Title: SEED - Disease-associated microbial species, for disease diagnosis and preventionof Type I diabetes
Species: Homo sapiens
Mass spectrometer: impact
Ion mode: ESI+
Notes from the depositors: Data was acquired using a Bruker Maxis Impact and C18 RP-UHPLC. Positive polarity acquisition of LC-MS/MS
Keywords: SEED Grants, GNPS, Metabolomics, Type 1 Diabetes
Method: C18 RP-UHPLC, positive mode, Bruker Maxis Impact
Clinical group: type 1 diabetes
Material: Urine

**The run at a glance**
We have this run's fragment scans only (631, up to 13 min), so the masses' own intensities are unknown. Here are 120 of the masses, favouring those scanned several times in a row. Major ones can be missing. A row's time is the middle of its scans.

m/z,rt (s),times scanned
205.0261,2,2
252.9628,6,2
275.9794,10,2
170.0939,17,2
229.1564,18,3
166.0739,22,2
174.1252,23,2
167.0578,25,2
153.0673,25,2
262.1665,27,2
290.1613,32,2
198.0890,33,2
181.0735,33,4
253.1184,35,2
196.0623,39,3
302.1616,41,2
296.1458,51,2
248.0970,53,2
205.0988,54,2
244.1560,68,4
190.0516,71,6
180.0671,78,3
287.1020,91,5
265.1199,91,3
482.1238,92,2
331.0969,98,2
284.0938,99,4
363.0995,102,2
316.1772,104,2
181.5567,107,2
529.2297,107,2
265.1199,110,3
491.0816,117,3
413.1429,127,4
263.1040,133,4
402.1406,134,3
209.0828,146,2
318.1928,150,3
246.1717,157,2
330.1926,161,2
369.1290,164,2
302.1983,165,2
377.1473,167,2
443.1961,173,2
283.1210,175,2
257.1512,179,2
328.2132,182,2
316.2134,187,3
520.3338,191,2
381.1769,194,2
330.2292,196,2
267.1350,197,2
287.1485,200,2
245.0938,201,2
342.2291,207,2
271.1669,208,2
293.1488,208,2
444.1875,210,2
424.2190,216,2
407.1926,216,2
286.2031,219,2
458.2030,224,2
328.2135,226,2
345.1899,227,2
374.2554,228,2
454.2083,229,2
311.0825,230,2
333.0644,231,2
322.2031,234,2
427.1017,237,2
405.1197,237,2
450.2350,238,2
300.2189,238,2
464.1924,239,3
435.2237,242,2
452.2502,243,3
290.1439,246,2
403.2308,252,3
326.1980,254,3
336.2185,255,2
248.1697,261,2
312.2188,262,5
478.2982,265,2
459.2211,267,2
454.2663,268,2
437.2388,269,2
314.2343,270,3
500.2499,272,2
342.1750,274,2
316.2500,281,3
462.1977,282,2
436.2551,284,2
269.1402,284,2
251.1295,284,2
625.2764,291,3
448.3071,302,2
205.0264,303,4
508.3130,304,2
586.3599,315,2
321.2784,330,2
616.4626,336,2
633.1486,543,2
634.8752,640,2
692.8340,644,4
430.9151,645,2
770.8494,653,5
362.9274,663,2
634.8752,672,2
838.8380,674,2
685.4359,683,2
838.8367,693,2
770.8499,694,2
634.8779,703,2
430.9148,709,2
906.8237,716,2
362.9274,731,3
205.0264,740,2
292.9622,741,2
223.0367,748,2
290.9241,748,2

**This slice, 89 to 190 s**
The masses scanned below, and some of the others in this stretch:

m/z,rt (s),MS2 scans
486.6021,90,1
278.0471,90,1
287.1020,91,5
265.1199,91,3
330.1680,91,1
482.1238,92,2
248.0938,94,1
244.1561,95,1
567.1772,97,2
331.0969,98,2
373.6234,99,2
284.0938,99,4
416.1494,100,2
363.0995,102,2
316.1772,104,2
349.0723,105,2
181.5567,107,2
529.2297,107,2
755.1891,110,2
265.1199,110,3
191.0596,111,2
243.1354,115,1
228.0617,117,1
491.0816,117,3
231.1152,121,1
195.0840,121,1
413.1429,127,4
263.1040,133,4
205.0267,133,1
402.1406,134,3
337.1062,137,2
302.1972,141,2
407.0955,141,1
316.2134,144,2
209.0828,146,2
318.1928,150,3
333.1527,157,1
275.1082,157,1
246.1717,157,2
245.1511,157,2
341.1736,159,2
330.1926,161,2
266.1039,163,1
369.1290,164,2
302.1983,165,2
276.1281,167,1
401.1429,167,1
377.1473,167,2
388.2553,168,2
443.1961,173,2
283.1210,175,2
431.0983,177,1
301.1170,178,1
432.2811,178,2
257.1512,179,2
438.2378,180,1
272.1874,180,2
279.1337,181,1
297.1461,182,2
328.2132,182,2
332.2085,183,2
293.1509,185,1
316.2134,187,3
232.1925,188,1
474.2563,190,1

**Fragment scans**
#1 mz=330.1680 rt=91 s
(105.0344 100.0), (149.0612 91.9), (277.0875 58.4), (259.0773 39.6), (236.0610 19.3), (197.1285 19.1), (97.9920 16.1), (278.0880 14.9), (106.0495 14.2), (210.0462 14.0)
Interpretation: By mass alone: 106.0495 C3H8NO3+.

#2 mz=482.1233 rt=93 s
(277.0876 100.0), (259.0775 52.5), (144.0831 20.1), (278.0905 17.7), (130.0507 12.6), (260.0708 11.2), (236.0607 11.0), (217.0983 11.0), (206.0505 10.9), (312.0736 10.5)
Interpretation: Candidate ion formulas, none certain: C21H25NO10P+, score 0.34.

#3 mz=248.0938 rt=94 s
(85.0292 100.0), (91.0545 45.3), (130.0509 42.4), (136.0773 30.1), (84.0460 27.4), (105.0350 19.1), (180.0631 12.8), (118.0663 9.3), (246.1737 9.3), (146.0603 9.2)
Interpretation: C13H14NO4+; most likely C13H13NO4 as [M+H]+. No structure assigned.
Annotated peaks:
146.0603: C9H8NO+
136.0773: C8H10NO+
130.0509: C5H8NO3+
118.0663: C8H8N+
105.0350: C7H5O+
91.0545: C7H7+
85.0292: C4H5O2+
84.0460: C4H6NO+

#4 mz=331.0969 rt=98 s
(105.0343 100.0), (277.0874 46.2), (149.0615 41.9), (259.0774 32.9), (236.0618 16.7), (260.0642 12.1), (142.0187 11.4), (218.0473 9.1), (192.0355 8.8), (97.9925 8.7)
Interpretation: Likely calcium adduct ion: CaC12H21NO7+.

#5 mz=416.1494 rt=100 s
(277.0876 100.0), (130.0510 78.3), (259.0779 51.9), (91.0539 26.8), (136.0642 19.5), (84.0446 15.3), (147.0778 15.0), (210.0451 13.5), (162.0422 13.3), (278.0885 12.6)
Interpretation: Candidate ion formulas, none certain: C20H22N3O7+, score 0.14.

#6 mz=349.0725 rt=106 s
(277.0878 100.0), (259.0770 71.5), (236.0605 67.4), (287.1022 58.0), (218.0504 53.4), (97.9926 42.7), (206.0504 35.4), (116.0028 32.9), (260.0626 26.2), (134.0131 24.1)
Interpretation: Candidate ion formulas, none certain: C12H17N2O8S+, score 0.23.

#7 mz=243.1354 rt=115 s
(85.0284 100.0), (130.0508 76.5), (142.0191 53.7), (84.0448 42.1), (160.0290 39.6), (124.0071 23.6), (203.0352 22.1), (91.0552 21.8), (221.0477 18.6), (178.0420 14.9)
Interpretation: Ion formula probably C11H19N2O4+.
Chance of each structure for C11H18N2O4 [M+H]+:
5-amino-2-(hex-2-enoylamino)-5-oxopentanoic acid, CCCC=CC(=O)NC(CCC(N)=O)C(=O)O (in silico), p=0.11
other, p=0.89
Annotated peaks:
130.0508: C5H8NO3+
91.0552: C7H7+
85.0284: C4H5O2+
84.0448: C4H6NO+

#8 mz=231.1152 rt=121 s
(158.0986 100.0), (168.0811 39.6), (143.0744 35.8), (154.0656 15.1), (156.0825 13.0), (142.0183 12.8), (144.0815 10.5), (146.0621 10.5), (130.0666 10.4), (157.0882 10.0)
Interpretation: [M+H]+ of C13H14N2O2, probably Tetrahydroharman-3-carboxylic acid, CC1NC(C(=O)O)Cc2c1[nH]c1ccccc21. Likely class: Harmala alkaloids.
Chance of each structure for C13H14N2O2 [M+H]+:
Tetrahydroharman-3-carboxylic acid, CC1NC(C(=O)O)Cc2c1[nH]c1ccccc21, p=0.84
other, p=0.16
Annotated peaks:
168.0811: C12H10N+
158.0986: C11H12N+
156.0825: C11H10N+
154.0656: C11H8N+
146.0621: C9H8NO+
144.0815: C10H10N+
130.0666: C9H8N+ indolylmethyl (quinolinium)

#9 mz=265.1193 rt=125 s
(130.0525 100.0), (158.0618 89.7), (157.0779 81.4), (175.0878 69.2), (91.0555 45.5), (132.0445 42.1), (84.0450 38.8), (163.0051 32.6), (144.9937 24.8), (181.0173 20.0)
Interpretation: [M+H]+ of C13H16N2O4, probably Phenylacetylglutamine, NC(=O)CCC(NC(=O)Cc1ccccc1)C(=O)O. A better scan would help confirm this.
Chance of each structure for C13H16N2O4 [M+H]+:
Phenylacetylglutamine, NC(=O)CCC(NC(=O)Cc1ccccc1)C(=O)O, p=0.88
other, p=0.12
Annotated peaks:
175.0878: C10H11N2O+
158.0618: C10H8NO+
157.0779: C10H9N2+
132.0445: C8H6NO+
130.0525: C5H8NO3+ (*C(CCC(N)=O)C(=O)O)
91.0555: C7H7+ benzyl/tropylium
84.0450: C4H6NO+

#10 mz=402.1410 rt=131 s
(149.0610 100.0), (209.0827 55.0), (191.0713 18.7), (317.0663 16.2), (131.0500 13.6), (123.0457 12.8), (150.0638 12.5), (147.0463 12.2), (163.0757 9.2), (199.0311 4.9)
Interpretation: C17H24NO10+; most likely C17H20O10 as [M+NH4]+. No structure assigned.
Chance of each structure for C17H20O10 [M+NH4]+:
O=C1CCC(Cc2ccc(O)c(OC3OC(C(=O)O)C(O)C(O)C3O)c2)O1, p=0.18
O=C1CCC(Cc2ccc(OC3OC(C(=O)O)C(O)C(O)C3O)c(O)c2)O1, p=0.10
other, p=0.72
Annotated peaks:
317.0663: C16H13O7+
209.0827: C11H13O4+
191.0713: C11H11O3+
163.0757: C10H11O2+
149.0610: C9H9O2+
147.0463: C9H7O2+
131.0500: C9H7O+
123.0457: C7H7O2+

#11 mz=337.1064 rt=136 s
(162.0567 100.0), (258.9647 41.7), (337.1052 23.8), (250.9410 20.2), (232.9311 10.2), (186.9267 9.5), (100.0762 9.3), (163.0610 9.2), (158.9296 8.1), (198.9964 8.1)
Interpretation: Ion formula probably C18H18NaO5+. This ion alone may not settle the call. Much of the strong signal is not assigned to this ion.

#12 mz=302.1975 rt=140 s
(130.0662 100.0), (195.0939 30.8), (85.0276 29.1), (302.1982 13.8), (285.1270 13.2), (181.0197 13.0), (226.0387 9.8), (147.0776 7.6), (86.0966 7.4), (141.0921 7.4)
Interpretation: Ion formula probably C15H28NO5+. A better scan would help confirm this.
Annotated peaks:
302.1982: C15H28NO5+ (precursor)
141.0921: C8H13O2+
130.0662: C9H8N+
86.0966: C5H12N+
85.0276: C4H5O2+

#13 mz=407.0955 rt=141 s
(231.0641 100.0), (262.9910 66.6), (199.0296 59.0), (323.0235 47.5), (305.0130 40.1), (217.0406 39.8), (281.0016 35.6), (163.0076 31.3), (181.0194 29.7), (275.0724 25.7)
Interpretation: Ion formula probably C17H20NaO10+. A better scan would help confirm this. Much of the strong signal is not assigned to this ion.

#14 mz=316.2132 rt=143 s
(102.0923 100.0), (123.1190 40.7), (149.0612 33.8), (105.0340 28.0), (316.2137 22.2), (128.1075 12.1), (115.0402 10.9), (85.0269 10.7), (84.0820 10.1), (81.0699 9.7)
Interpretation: C16H30NO5+; most likely C16H29NO5 as [M+H]+. No structure assigned.
Chance of each structure for C16H29NO5 [M+H]+:
COC(=O)CCC(=O)OCCN1C(C)(C)CC(O)CC1(C)C, p=0.21
COC(=O)CCC(=O)OC1CC(C)(C)N(CCO)C(C)(C)C1 (in silico), p=0.06
other, p=0.73
Annotated peaks:
316.2137: C16H30NO5+ (precursor)
149.0612: C9H9O2+
128.1075: C7H14NO+
123.1190: C9H15+
115.0402: C5H7O3+
105.0340: C7H5O+
102.0923: C5H12NO+
84.0820: C5H10N+
81.0699: C6H9+

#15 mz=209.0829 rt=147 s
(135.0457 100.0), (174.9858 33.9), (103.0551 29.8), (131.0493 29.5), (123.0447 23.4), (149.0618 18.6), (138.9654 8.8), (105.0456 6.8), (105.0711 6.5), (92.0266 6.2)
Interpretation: Ion formula C11H13O4+; adduct and structure open.
Annotated peaks:
149.0618: C9H9O2+
135.0457: C8H7O2+
131.0493: C9H7O+
123.0447: C7H7O2+
105.0711: C8H9+
103.0551: C8H7+

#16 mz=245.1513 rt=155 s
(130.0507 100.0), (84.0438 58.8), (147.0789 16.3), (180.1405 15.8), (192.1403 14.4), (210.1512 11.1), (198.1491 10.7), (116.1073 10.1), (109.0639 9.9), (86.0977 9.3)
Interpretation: [M+H]+ of C11H20N2O4, probably hexanoylglutamine, CCCCCC(=O)NC(CCC(N)=O)C(=O)O.
Chance of each structure for C11H20N2O4 [M+H]+:
hexanoylglutamine, CCCCCC(=O)NC(CCC(N)=O)C(=O)O, p=0.70
other, p=0.30
Annotated peaks:
147.0789: C5H11N2O3+ (*NC(CCC(N)=O)C(=O)O)
130.0507: C5H8NO3+ (*C(CCC(N)=O)C(=O)O)
116.1073: C6H14NO+ (*NC(=O)CCCCC)
109.0639: C7H9O+
86.0977: C5H12N+
84.0438: C4H6NO+

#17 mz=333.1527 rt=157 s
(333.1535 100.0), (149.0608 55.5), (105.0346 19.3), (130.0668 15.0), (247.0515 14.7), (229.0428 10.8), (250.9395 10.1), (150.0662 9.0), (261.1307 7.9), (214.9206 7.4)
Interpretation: By mass alone: 130.0668 C9H8N+.

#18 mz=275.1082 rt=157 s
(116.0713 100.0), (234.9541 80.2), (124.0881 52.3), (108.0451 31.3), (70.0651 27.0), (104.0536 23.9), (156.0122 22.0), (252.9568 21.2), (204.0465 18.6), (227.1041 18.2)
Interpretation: C11H19N2O4S+; most likely C11H18N2O4S as [M+H]+. No structure assigned.
Chance of each structure for C11H18N2O4S [M+H]+:
CSCCC(NC=O)C(=O)N1CCCC1C(=O)O (in silico), p=0.21
other, p=0.79
Annotated peaks:
227.1041: C10H15N2O4+
156.0122: C6H6NO2S+
116.0713: C5H10NO2+
108.0451: C6H6NO+
104.0536: C4H10NS+
70.0651: C4H8N+

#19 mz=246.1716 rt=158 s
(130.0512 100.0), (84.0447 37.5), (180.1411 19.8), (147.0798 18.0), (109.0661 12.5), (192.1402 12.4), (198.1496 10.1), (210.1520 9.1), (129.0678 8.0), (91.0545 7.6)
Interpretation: Ion formula C12H24NO4+; adduct and structure open.
Annotated peaks:
210.1520: C12H20NO2+
198.1496: C11H20NO2+
192.1402: C12H18NO+
180.1411: C11H18NO+
130.0512: C5H8NO3+
109.0661: C7H9O+
91.0545: C7H7+
84.0447: C4H6NO+

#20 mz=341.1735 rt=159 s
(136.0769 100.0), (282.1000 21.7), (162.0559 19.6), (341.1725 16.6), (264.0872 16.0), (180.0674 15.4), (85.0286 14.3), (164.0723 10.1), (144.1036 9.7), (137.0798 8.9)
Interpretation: Ion formula probably C16H25N2O6+.
Annotated peaks:
341.1725: C16H25N2O6+ (precursor)
282.1000: C13H16NO6+
264.0872: C13H14NO5+
180.0674: C9H10NO3+
164.0723: C9H10NO2+
162.0559: C9H8NO2+
144.1036: C7H14NO2+
136.0769: C8H10NO+
85.0286: C4H5O2+

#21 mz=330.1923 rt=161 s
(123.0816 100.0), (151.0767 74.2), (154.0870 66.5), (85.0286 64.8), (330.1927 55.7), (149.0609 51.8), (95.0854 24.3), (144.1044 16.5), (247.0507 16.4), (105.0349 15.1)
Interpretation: [M+H]+ of CAR 9:2;O2, C16H27NO6 (rule-based lipid annotation).
Annotated peaks:
330.1927: C16H28NO6+ (precursor)
154.0870: C8H12NO2+
151.0767: C9H11O2+
149.0609: C9H9O2+
144.1044: C7H14NO2+
123.0816: C8H11O+
105.0349: C7H5O+
95.0854: C7H11+
85.0286: C4H5O2+

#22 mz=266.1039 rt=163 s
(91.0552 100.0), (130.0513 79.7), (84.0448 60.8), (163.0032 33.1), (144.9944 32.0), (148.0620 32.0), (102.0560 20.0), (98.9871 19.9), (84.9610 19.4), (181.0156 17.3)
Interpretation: [M+H]+ of C13H15NO5; best candidate, uncertain: N-Phenylacetylglutamic acid, O=C(O)CCC(NC(=O)Cc1ccccc1)C(=O)O.
Chance of each structure for C13H15NO5 [M+H]+:
N-Phenylacetylglutamic acid, O=C(O)CCC(NC(=O)Cc1ccccc1)C(=O)O, p=0.56
other, p=0.44
Annotated peaks:
181.0156: C8H5O5+
148.0620: C5H10NO4+
130.0513: C5H8NO3+
102.0560: C4H8NO2+
91.0552: C7H7+
84.0448: C4H6NO+

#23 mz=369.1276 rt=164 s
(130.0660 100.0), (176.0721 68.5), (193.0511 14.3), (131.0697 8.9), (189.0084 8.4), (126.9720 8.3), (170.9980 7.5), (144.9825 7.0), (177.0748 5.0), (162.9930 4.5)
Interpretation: C16H21N2O8+; most likely C16H17NO8 as [M+NH4]+. No structure assigned.
Chance of each structure for C16H17NO8 [M+NH4]+:
O=C(O)Cc1cn(C2OC(C(=O)O)C(O)C(O)C2O)c2ccccc12 (in silico), p=0.13
Indolylacetylglucuronide, O=C(Cc1c[nH]c2ccccc12)OC1OC(C(=O)O)C(O)C(O)C1O, p=0.05
other, p=0.82
Annotated peaks:
193.0511: C10H9O4+
176.0721: C10H10NO2+
130.0660: C9H8N+

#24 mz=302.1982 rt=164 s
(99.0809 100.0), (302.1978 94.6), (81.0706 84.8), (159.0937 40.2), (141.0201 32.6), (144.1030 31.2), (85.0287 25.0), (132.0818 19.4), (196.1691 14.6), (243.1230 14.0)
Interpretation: Ion formula probably C15H28NO5+.
Annotated peaks:
302.1978: C15H28NO5+ (precursor)
243.1230: C12H19O5+
196.1691: C12H22NO+
144.1030: C7H14NO2+
141.0201: C6H5O4+
132.0818: C9H10N+
99.0809: C6H11O+
85.0287: C4H5O2+
81.0706: C6H9+

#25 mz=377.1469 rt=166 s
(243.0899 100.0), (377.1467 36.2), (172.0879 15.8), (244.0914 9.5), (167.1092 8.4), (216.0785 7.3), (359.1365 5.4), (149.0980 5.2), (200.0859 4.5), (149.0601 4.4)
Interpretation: C17H20N4O6, [M+H]+: Riboflavin or an isomer (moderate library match). Cc1cc2nc3c(=O)[nH]c(=O)nc-3n(CC(O)C(O)C(O)CO)c2cc1C.
Annotated peaks:
377.1467: C17H21N4O6+ (precursor)
359.1365: C17H19N4O5+
172.0879: C10H10N3+

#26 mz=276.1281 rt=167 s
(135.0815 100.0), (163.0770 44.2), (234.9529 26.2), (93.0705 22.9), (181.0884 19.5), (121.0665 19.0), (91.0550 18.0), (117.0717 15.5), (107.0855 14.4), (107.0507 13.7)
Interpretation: Ion formula probably C12H22NO4S+. The call may need more than this one scan.
Chance of each structure for C12H21NO4S [M+H]+:
2-(7-carboxyheptyl)-1,3-thiazolidine-4-carboxylic acid, O=C(O)CCCCCCCC1NC(C(=O)O)CS1, p=0.25
other, p=0.75
Annotated peaks:
181.0884: C10H13O3+
163.0770: C10H11O2+
135.0815: C9H11O+
121.0665: C8H9O+
117.0717: C9H9+
107.0855: C8H11+
107.0507: C7H7O+
93.0705: C7H9+
91.0550: C7H7+

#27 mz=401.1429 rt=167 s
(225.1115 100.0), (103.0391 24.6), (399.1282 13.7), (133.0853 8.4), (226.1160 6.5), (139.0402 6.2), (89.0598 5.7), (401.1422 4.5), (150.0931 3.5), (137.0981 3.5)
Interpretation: Ion formula probably C16H26NaO10+. This ion alone may not settle the call.
Annotated peaks:
401.1422: C16H26NaO10+ (precursor)
225.1115: C10H18NaO4+
139.0402: C7H7O3+
133.0853: C6H13O3+
103.0391: C4H7O3+
89.0598: C4H9O2+

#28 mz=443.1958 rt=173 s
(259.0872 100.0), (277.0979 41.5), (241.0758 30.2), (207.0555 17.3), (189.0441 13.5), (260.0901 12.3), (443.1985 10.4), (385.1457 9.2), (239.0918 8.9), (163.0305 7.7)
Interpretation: Candidate ion formulas, none certain: C22H27N4O6+, score 0.18.

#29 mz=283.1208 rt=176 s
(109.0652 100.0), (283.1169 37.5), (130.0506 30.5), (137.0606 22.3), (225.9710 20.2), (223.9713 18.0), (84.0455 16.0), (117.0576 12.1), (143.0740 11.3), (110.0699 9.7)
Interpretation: Mass differences fit C6H10O4 to 137.0606. By mass alone: 84.0455 C4H6NO+. Candidate ion formulas, none certain: C15H15N4O2+, score 0.45.

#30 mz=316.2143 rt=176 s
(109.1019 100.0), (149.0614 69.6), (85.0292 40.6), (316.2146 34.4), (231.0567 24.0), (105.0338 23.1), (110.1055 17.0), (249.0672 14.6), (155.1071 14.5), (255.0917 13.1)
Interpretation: [M+H]+ of CAR 9:1;O, C16H29NO5 (rule-based lipid annotation).
Annotated peaks:
316.2146: C16H30NO5+ (precursor)
155.1071: C9H15O2+
149.0614: C9H9O2+
109.1019: C8H13+
105.0338: C7H5O+
85.0292: C4H5O2+

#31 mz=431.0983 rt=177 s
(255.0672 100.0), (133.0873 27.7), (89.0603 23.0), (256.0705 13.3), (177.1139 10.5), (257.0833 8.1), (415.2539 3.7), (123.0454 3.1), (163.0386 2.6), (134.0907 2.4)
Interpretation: C21H19O10+; most likely C21H18O10 as [M+H]+. No structure assigned. A better scan would help confirm this.
Chance of each structure for C21H18O10 [M+H]+:
daidzein-7-o-glucuronide, O=C(O)C1OC(Oc2ccc3c(=O)c(-c4ccc(O)cc4)coc3c2)C(O)C(O)C1O, p=0.37
Daidzein 4'-O-glucuronide, O=C(O)C1OC(Oc2ccc(-c3coc4cc(O)ccc4c3=O)cc2)C(O)C(O)C1O, p=0.04
other, p=0.59
Annotated peaks:
257.0833: C15H13O4+
255.0672: C15H11O4+
89.0603: C4H9O2+

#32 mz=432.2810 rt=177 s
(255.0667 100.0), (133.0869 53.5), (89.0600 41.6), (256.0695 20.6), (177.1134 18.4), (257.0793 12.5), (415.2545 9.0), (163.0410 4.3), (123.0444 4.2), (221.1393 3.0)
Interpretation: Ion formula C18H42NO10+; adduct and structure open. Much of the strong signal is not assigned to this ion.

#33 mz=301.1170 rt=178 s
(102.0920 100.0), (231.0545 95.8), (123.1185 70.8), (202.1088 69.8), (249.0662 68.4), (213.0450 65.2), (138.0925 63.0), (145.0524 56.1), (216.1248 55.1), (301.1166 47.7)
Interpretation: By mass alone: 123.1185 C9H15+.

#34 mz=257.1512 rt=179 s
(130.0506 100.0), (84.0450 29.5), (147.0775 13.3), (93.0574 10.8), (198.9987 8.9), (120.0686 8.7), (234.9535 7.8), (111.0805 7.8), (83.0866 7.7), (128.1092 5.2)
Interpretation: C12H21N2O4+; most likely C12H20N2O4 as [M+H]+. No structure assigned.
Chance of each structure for C12H20N2O4 [M+H]+:
N(2)-[(2E)-3-methylhex-2-enoyl]-glutamine, CCCC(C)=CC(=O)NC(CCC(N)=O)C(=O)O, p=0.15
5-amino-2-(hept-2-enoylamino)-5-oxopentanoic acid, CCCCC=CC(=O)NC(CCC(N)=O)C(=O)O (in silico), p=0.14
other, p=0.71
Annotated peaks:
147.0775: C5H11N2O3+
130.0506: C5H8NO3+
128.1092: C7H14NO+
111.0805: C7H11O+
84.0450: C4H6NO+
83.0866: C6H11+

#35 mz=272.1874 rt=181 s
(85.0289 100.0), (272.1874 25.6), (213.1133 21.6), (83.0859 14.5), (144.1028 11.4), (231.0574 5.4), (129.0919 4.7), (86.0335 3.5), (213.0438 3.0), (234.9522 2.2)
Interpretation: [M+H]+ of CAR 7:1, C14H25NO4 (rule-based lipid annotation).
Annotated peaks:
272.1874: C14H26NO4+ (precursor)
213.1133: C11H17O4+
144.1028: C7H14NO2+
129.0919: C7H13O2+
85.0289: C4H5O2+
83.0859: C6H11+

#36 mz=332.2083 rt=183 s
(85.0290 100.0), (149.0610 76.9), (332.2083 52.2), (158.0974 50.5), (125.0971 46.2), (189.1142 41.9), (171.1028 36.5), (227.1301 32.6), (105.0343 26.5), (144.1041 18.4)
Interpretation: CAR 9:1;O2, C16H29NO6, [M+H]+; acylcarnitine by its class-specific fragments. Only the carbons, unsaturation and extra oxygens of the chain are known.
Annotated peaks:
332.2083: C16H30NO6+ (precursor)
227.1301: C12H19O4+
189.1142: C9H17O4+
171.1028: C9H15O3+
158.0974: C11H12N+
149.0610: C9H9O2+
144.1041: C7H14NO2+
125.0971: C8H13O+
105.0343: C7H5O+
85.0290: C4H5O2+

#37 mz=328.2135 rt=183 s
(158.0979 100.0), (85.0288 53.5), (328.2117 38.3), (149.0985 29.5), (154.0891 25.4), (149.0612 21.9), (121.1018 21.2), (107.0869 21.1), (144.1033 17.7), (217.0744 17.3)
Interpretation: CAR 10:2;O, C17H29NO5, [M+H]+; acylcarnitine by its class-specific fragments.
Annotated peaks:
328.2117: C17H30NO5+ (precursor)
158.0979: C11H12N+
154.0891: C8H12NO2+
149.0985: C10H13O+
149.0612: C9H9O2+
144.1033: C7H14NO2+
121.1018: C9H13+
107.0869: C8H11+
85.0288: C4H5O2+

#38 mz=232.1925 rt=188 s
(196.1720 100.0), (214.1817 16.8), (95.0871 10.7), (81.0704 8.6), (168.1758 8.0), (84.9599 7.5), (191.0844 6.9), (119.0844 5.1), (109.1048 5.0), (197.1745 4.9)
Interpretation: C12H26NO3+; most likely C12H25NO3 as [M+H]+. No structure assigned.
Annotated peaks:
214.1817: C12H24NO2+
196.1720: C12H22NO+
168.1758: C11H22N+
95.0871: C7H11+
81.0704: C6H9+

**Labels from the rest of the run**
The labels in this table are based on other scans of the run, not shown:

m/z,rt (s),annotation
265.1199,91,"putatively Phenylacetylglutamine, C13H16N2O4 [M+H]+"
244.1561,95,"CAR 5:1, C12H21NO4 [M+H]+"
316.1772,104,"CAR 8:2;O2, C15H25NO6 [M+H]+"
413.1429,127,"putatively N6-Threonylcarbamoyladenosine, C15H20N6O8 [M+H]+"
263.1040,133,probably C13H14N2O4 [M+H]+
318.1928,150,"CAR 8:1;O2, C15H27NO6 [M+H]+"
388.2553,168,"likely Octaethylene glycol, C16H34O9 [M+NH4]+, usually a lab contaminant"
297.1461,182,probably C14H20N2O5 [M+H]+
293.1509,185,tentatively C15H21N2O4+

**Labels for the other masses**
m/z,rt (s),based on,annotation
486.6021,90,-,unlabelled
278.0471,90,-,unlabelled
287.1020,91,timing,probably [M+Na]+ of the molecule that gives 265.1199 (putatively Phenylacetylglutamine)
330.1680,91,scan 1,unlabelled
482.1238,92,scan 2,unlabelled
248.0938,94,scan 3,probably C13H13NO4 [M+H]+
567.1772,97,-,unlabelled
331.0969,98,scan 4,probably a calcium adduct ion
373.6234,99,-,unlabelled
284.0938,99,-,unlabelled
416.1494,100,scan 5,unlabelled
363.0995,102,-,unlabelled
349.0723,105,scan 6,unlabelled
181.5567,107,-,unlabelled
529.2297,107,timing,probably [2M+H]+ of the molecule that gives 265.1199 (likely Phenylacetylglutamine)
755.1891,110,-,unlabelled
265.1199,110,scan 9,"likely Phenylacetylglutamine, C13H16N2O4 [M+H]+"
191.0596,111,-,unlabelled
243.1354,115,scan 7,tentatively C11H19N2O4+
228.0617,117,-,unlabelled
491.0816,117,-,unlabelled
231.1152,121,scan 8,"likely Tetrahydroharman-3-carboxylic acid, C13H14N2O2 [M+H]+"
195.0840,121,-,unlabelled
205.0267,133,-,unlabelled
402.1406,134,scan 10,probably C17H20O10 [M+NH4]+
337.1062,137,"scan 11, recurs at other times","tentatively C18H18NaO5+ (the spectrum may be mixed) (perhaps background, or a peak's tail)"
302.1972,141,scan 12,tentatively C15H28NO5+
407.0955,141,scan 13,tentatively C17H20NaO10+ (the spectrum may be mixed)
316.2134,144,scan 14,probably C16H29NO5 [M+H]+
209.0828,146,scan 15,C11H13O4+
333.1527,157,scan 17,unlabelled
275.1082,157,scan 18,probably C11H18N2O4S [M+H]+
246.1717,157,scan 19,C12H24NO4+
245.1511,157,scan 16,"likely hexanoylglutamine, C11H20N2O4 [M+H]+"
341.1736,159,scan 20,tentatively C16H25N2O6+
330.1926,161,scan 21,"CAR 9:2;O2, C16H27NO6 [M+H]+"
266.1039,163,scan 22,"tentatively N-Phenylacetylglutamic acid, C13H15NO5 [M+H]+"
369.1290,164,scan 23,probably C16H17NO8 [M+NH4]+
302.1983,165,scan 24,tentatively C15H28NO5+
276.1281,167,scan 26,tentatively C12H22NO4S+
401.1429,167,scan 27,tentatively C16H26NaO10+
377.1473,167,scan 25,"tentatively Riboflavin or an isomer, C17H20N4O6 [M+H]+"
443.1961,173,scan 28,unlabelled
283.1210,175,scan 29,unlabelled
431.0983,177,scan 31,probably C21H18O10 [M+H]+
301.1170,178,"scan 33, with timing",probably [M+2Na-H]+ of the molecule that gives 257.1512 (C12H20N2O4)
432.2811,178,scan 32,probably C18H42NO10+ (the spectrum may be mixed)
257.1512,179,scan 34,probably C12H20N2O4 [M+H]+
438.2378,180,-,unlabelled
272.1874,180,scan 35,"CAR 7:1, C14H25NO4 [M+H]+"
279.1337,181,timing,probably [M+Na]+ of the molecule that gives 257.1512 (C12H20N2O4)
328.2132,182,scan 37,"CAR 10:2;O, C17H29NO5 [M+H]+"
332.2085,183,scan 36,"CAR 9:1;O2, C16H29NO6 [M+H]+"
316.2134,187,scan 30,"CAR 9:1;O, C16H29NO5 [M+H]+"
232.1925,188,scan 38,probably C12H25NO3 [M+H]+
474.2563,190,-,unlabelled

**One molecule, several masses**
- At 91 s, 2 masses probably come from one molecule, putatively Phenylacetylglutamine (C13H16N2O4): 265.1199 [M+H]+ and 287.1020 [M+Na]+.
- At 110 s, 2 masses probably come from one molecule, likely Phenylacetylglutamine (C13H16N2O4): 265.1199 [M+H]+ and 529.2297 [2M+H]+.
- At 179 s, 3 masses probably come from one molecule, C12H20N2O4: 257.1512 [M+H]+, 279.1337 [M+Na]+ and 301.1170 [M+2Na-H]+.